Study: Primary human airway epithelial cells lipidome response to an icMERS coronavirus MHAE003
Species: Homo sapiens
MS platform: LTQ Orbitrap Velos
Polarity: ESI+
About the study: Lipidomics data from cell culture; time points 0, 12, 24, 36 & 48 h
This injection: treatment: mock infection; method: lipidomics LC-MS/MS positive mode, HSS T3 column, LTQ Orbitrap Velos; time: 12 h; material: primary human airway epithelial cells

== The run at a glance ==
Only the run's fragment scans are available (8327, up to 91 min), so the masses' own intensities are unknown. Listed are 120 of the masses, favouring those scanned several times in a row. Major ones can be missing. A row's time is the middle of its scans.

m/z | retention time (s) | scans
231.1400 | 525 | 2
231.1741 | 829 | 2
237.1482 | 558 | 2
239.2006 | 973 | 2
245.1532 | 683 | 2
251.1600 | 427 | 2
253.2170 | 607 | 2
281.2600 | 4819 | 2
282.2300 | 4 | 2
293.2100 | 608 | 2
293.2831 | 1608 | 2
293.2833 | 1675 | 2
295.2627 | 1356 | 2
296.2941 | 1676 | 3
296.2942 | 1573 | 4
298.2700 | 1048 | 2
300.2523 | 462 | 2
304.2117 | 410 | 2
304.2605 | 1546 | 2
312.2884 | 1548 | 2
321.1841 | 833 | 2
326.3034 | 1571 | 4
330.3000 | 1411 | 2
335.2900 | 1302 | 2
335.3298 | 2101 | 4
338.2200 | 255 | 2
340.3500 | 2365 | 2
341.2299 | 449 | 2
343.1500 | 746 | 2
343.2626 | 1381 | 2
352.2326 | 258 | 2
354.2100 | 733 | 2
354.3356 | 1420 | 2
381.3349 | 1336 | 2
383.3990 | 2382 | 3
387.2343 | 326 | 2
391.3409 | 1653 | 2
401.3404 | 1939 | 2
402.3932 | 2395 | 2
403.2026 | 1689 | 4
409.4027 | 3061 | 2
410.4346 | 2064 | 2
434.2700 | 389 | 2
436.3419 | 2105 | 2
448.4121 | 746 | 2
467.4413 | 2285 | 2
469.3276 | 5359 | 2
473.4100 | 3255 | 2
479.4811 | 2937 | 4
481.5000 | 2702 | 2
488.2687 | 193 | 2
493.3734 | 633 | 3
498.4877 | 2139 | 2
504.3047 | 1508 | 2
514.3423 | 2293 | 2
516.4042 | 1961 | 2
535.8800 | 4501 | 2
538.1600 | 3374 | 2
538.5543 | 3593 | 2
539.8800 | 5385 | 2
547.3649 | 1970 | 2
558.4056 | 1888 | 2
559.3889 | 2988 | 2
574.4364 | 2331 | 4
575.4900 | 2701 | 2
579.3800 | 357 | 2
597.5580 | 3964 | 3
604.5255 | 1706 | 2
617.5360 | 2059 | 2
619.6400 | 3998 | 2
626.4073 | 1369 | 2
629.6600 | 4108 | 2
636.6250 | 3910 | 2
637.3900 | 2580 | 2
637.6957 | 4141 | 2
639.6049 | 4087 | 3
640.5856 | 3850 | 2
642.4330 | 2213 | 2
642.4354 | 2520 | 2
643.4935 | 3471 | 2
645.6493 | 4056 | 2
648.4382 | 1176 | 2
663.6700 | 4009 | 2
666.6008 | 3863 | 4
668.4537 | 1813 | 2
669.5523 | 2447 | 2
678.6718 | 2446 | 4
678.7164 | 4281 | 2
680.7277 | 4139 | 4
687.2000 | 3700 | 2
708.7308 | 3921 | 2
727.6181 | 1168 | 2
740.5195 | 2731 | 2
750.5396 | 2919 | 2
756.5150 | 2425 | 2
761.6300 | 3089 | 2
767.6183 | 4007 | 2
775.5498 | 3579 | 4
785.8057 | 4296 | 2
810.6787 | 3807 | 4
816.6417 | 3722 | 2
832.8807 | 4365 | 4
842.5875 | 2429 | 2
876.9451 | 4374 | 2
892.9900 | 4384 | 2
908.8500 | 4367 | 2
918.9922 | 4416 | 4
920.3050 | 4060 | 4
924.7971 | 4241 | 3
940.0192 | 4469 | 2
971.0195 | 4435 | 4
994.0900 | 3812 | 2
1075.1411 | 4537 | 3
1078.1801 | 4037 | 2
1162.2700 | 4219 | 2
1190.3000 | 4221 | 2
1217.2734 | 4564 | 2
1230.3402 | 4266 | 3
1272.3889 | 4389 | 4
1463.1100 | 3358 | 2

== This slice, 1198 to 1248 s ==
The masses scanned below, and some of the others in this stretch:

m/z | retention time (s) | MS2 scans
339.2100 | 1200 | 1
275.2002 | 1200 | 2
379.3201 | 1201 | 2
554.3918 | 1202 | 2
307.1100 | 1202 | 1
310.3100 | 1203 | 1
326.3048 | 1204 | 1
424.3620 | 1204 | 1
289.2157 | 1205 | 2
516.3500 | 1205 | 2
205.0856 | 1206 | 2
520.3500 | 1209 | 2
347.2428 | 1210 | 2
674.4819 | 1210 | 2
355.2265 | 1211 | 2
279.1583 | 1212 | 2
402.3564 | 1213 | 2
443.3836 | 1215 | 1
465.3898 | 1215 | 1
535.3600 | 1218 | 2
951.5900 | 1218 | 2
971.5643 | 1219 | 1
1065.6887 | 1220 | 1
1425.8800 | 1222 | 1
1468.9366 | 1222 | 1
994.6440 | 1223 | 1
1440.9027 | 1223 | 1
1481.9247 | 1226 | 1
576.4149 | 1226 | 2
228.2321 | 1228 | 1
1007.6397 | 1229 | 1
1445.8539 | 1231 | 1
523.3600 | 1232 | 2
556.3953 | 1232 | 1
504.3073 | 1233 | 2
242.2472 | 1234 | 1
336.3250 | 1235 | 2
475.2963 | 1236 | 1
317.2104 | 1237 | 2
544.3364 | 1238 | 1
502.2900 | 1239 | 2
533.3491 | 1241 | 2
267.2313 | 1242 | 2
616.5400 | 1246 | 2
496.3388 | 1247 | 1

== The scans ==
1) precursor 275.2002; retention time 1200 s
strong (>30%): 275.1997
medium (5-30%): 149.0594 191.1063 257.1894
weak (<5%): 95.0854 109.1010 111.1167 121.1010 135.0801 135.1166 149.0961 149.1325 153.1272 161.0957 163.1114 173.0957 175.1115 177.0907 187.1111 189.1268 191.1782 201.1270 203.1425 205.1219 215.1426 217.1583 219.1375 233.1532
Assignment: Ion formula C18H27O2+; adduct and structure open. Estimated probability 0.99.
Peak assignments: 95.0854: C7H11+ (C11H16O2 lost) | 111.1167: C8H15+ (C10H12O2 lost) | 135.0801: C9H11O+ (C9H16O lost) | 135.1166: C10H15+ (C8H12O2 lost) | 149.0594: C9H9O2+ (C9H18 lost) | 149.0961: C10H13O+ (C8H14O lost) | 153.1272: C10H17O+ (C8H10O lost) | 163.1114: C11H15O+ (C7H12O lost) | 173.0957: C12H13O+ (C6H14O lost) | 175.1115: C12H15O+ (C6H12O lost) | 177.0907: C11H13O2+ (C7H14 lost) | 187.1111: C13H15O+ (C5H12O lost) | 189.1268: C13H17O+ (C5H10O lost) | 191.1063: C12H15O2+ (C6H12 lost) | 191.1782: C14H23+ (C4H4O2 lost) | 201.1270: C14H17O+ (C4H10O lost) | 203.1425: C14H19O+ (C4H8O lost) | 205.1219: C13H17O2+ (C5H10 lost) | 215.1426: C15H19O+ (C3H8O lost) | 217.1583: C15H21O+ (C3H6O lost) | 219.1375: C14H19O2+ (C4H8 lost) | 233.1532: C15H21O2+ (C3H6 lost) | 257.1894: C18H25O+ (H2O lost) | 275.1997: C18H27O2+ precursor

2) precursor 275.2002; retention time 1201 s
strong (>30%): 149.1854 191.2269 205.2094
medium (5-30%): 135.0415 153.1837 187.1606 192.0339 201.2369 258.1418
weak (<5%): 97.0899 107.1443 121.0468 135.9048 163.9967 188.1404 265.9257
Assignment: Ion formula C18H27O2+; adduct and structure open. A better scan would help confirm this. Some main peaks are unassigned, so the spectrum may be mixed.

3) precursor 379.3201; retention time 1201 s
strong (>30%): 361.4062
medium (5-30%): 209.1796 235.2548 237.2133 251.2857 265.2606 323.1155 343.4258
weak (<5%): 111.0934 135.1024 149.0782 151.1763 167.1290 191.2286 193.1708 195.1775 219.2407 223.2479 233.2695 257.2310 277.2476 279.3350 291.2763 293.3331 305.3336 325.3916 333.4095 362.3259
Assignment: Ion formula C24H43O3+; adduct and structure open. A better scan would help confirm this. Some main peaks are unassigned, so the spectrum may be mixed.

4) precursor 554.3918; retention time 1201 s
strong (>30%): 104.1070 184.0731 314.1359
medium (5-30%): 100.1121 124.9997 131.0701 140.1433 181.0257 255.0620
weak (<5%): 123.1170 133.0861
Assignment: Small ions: 140.1433 C9H18N+, 104.1070 C5H14NO+, 100.1121 C6H14N+. Possible markers: 104.1070 (choline). No confident formula. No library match.

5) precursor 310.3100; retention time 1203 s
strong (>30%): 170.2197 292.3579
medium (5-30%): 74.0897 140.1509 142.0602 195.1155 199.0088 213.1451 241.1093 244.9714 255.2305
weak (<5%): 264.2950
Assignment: Tentative composition C20H40NO+. A better scan would help confirm this. Some main peaks are unassigned, so the spectrum may be mixed.

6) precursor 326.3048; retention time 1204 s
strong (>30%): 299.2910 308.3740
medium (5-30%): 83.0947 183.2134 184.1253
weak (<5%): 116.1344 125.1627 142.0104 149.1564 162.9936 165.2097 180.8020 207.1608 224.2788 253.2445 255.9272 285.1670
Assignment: Ion formula C20H40NO2+; adduct and structure open. Some main peaks are unassigned, so the spectrum may be mixed.

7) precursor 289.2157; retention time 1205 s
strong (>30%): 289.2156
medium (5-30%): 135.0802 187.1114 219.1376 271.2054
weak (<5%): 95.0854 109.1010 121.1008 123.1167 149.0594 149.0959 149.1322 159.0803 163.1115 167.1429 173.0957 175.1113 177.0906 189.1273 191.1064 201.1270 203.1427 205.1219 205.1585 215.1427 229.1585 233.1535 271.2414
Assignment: Ion formula C19H29O2+; adduct and structure open. Estimated probability 0.98.
Peak assignments: 95.0854: C7H11+ (C12H18O2 lost) | 109.1010: C8H13+ (C11H16O2 lost) | 121.1008: C9H13+ (C10H16O2 lost) | 123.1167: C9H15+ (C10H14O2 lost) | 135.0802: C9H11O+ (C10H18O lost) | 149.0594: C9H9O2+ (C10H20 lost) | 149.0959: C10H13O+ (C9H16O lost) | 149.1322: C11H17+ (C8H12O2 lost) | 159.0803: C11H11O+ (C8H18O lost) | 163.1115: C11H15O+ (C8H14O lost) | 167.1429: C11H19O+ (C8H10O lost) | 173.0957: C12H13O+ (C7H16O lost) | 175.1113: C12H15O+ (C7H14O lost) | 177.0906: C11H13O2+ (C8H16 lost) | 187.1114: C13H15O+ (C6H14O lost) | 189.1273: C13H17O+ (C6H12O lost) | 191.1064: C12H15O2+ (C7H14 lost) | 201.1270: C14H17O+ (C5H12O lost) | 203.1427: C14H19O+ (C5H10O lost) | 205.1219: C13H17O2+ (C6H12 lost) | 205.1585: C14H21O+ (C5H8O lost) | 215.1427: C15H19O+ (C4H10O lost) | 219.1376: C14H19O2+ (C5H10 lost) | 229.1585: C16H21O+ (C3H8O lost) | 233.1535: C15H21O2+ (C4H8 lost) | 271.2054: C19H27O+ (H2O lost) | 289.2156: C19H29O2+ precursor

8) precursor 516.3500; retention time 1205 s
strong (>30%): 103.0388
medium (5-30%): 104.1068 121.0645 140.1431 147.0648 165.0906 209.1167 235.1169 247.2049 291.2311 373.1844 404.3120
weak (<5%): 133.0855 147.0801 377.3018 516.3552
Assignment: Ion C27H50NO8+, likely [M+NH4]+ of C27H46O8; structure open. Estimated probability 0.94.
Candidates for C27H46O8 [M+NH4]+, with the chance of each: CCCCCCCCCc1ccc(OCCOCCOCCOCCOCCOCC(=O)O)cc1 (0.32) | CCCCCCC(C)(C)c1ccc(OCCOCCOCCOCCOCCOCC(=O)O)cc1 (in silico) (0.06) | CCC(C)CCC(CC)c1ccc(OCCOCCOCCOCCOCCOCC(=O)O)cc1 (0.04) | something else (0.58)
Peak assignments: 103.0388: C4H7O3+ | 121.0645: C8H9O+ | 147.0648: C6H11O4+ | 165.0906: C10H13O2+ | 209.1167: C12H17O3+ | 235.1169: C10H19O6+ | 247.2049: C17H27O+ | 291.2311: C19H31O2+ | 373.1844: C18H29O8+ (C9H21N lost) | 516.3552: C27H50NO8+ precursor

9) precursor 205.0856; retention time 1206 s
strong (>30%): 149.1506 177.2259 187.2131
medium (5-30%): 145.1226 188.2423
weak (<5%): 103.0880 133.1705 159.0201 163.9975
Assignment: Ion formula C12H13O3+; adduct and structure open. A better scan would help confirm this. Some main peaks are unassigned, so the spectrum may be mixed.

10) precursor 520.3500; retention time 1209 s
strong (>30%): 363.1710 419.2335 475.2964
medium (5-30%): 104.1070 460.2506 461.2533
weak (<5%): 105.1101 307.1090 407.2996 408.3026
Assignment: Tentative composition C30H51NO4P+. A better scan would help confirm this. Estimated probability 0.60.
Candidates for C30H47O4P [M+NH4]+, with the chance of each: bis(2,4-ditert-butylphenyl) ethyl phosphate, CCOP(=O)(Oc1ccc(C(C)(C)C)cc1C(C)(C)C)Oc1ccc(C(C)(C)C)cc1C(C)(C)C (0.33) | something else (0.67)
Peak assignments: 363.1710: C20H28O4P+ (C10H23N lost) | 419.2335: C24H36O4P+ (C6H15N lost) | 475.2964: C28H44O4P+ (C2H7N lost)

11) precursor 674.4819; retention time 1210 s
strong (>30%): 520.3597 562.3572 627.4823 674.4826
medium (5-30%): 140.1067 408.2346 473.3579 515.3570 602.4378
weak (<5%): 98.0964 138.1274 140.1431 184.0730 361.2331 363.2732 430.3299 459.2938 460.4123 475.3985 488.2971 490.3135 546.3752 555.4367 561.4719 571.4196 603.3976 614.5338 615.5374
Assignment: Small ions: 140.1431 C9H18N+. Formula candidates: C36H68NO10+, score 0.32. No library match.

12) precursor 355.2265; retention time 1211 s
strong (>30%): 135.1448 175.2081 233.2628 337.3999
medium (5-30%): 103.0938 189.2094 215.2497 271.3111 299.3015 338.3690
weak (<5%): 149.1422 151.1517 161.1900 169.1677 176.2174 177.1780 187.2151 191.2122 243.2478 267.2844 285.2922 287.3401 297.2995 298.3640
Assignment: Tentative composition C23H31O3+. A better scan would help confirm this. Some main peaks are unassigned, so the spectrum may be mixed.

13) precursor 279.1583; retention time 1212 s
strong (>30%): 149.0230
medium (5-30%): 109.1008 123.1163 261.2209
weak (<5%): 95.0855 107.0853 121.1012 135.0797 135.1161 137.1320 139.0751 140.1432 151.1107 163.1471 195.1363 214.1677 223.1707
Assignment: Ion C16H23O4+, likely [M+H]+ of C16H22O4; structure open. Estimated probability 0.94. Class: Benzene and substituted derivatives.
Peak assignments: 95.0855: C7H11+ (C9H12O4 lost) | 109.1008: C8H13+ (C8H10O4 lost) | 123.1163: C9H15+ (C7H8O4 lost) | 149.0230: C8H5O3+ (C8H18O lost)

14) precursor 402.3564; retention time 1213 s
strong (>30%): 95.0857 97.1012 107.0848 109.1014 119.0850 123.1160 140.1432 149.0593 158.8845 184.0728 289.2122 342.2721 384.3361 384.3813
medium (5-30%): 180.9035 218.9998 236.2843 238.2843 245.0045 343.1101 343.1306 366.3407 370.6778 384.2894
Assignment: Small ions: 140.1432 C9H18N+, 123.1160 C9H15+, 119.0850 C9H11+, 109.1014 C8H13+, 107.0848 C8H11+, 97.1012 C7H13+, 95.0857 C7H11+. No confident formula. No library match.

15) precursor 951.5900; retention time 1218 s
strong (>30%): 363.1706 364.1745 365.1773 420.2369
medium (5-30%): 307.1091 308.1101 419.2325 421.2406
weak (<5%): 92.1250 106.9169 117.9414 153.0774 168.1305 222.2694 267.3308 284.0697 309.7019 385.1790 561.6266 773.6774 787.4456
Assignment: Tentative composition C56H87O8P2+. The selected precursor is its M+2 isotope peak. Estimated probability 0.58.

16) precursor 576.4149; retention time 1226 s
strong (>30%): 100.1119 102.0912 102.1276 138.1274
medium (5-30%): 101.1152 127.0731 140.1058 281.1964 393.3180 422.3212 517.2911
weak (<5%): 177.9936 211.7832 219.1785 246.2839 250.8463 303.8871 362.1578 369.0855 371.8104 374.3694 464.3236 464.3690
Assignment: Small ions: 138.1274 C9H16N+, 102.1276 C6H16N+, 100.1119 C6H14N+. No confident formula. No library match.

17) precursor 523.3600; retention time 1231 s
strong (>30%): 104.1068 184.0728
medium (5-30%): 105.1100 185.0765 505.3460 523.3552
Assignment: Tentative composition C26H53NO7P+. Estimated probability 0.87. Class: Glycerophospholipids. The selected precursor is its M+1 isotope peak.

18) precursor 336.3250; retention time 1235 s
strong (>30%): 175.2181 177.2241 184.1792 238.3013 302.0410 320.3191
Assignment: Ion formula C22H42NO+; adduct and structure open. A better scan would help confirm this. Some main peaks are unassigned, so the spectrum may be mixed.

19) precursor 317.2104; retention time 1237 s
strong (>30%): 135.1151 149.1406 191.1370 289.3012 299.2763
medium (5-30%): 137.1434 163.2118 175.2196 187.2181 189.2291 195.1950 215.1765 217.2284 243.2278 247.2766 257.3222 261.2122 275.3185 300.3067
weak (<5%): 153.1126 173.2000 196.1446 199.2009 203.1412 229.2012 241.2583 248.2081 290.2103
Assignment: Ion formula C20H29O3+; adduct and structure open. A better scan would help confirm this. Some main peaks are unassigned, so the spectrum may be mixed.

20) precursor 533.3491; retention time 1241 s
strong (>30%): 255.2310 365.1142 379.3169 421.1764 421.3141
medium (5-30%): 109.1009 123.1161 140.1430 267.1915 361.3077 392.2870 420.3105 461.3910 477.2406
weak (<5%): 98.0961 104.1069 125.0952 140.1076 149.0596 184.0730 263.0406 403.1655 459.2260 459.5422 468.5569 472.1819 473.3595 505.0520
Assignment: Small ions: 140.1430 C9H18N+, 123.1161 C9H15+, 109.1009 C8H13+. No confident formula. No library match.

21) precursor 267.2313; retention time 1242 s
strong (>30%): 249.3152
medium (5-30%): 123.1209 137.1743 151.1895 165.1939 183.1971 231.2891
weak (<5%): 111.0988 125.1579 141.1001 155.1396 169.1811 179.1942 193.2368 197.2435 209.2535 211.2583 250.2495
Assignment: Ion formula C17H31O2+; adduct and structure open. A better scan would help confirm this. Some main peaks are unassigned, so the spectrum may be mixed.

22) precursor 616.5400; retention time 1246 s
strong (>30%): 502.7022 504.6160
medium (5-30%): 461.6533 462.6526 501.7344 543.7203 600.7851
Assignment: Reads as inorganic or metal-containing ion. A better scan would help confirm this. Estimated probability 0.78.

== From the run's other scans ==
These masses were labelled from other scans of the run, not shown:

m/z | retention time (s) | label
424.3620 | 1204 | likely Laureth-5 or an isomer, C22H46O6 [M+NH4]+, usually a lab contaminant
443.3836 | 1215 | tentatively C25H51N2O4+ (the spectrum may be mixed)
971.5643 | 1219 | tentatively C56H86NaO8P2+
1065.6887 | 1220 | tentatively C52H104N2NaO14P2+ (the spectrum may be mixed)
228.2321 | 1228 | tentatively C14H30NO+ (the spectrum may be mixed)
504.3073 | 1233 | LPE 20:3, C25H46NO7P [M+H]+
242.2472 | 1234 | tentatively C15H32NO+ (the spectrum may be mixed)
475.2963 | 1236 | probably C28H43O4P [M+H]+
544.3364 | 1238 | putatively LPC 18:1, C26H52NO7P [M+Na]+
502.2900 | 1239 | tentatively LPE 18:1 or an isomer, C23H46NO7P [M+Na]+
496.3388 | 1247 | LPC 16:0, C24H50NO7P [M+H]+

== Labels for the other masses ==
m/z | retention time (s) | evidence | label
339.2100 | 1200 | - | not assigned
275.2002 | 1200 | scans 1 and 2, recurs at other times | C18H27O2+ (perhaps background, or a peak's tail)
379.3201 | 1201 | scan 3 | probably C24H43O3+ (the spectrum may be mixed)
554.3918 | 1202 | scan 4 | not assigned
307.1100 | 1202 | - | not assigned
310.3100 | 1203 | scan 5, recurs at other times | tentatively C20H40NO+ (the spectrum may be mixed) (perhaps background, or a peak's tail)
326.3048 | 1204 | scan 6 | probably C20H40NO2+ (the spectrum may be mixed)
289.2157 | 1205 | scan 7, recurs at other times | C19H29O2+ (perhaps background, or a peak's tail)
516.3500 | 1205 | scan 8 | probably C27H46O8 [M+NH4]+
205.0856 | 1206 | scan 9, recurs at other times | probably C12H13O3+ (the spectrum may be mixed) (perhaps background, or a peak's tail)
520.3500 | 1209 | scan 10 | tentatively C30H51NO4P+
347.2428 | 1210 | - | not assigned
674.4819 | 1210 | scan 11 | not assigned
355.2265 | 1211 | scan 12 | tentatively C23H31O3+ (the spectrum may be mixed)
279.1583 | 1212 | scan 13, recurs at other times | probably C16H22O4 [M+H]+ (perhaps background, or a peak's tail)
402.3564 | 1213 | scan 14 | not assigned
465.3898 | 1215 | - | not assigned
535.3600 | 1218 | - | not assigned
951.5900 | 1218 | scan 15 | perhaps an isotope peak of C56H87O8P2+
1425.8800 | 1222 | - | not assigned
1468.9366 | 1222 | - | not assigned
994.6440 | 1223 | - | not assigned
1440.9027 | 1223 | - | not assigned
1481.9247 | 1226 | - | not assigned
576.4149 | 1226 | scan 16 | not assigned
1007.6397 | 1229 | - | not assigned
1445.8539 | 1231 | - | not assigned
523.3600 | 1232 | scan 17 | perhaps an isotope peak of C26H53NO7P+
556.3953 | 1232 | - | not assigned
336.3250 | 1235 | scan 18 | probably C22H42NO+ (the spectrum may be mixed)
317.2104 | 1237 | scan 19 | probably C20H29O3+ (the spectrum may be mixed)
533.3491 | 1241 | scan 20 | not assigned
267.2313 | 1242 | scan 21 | probably C17H31O2+ (the spectrum may be mixed)
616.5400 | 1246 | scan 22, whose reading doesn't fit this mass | not assigned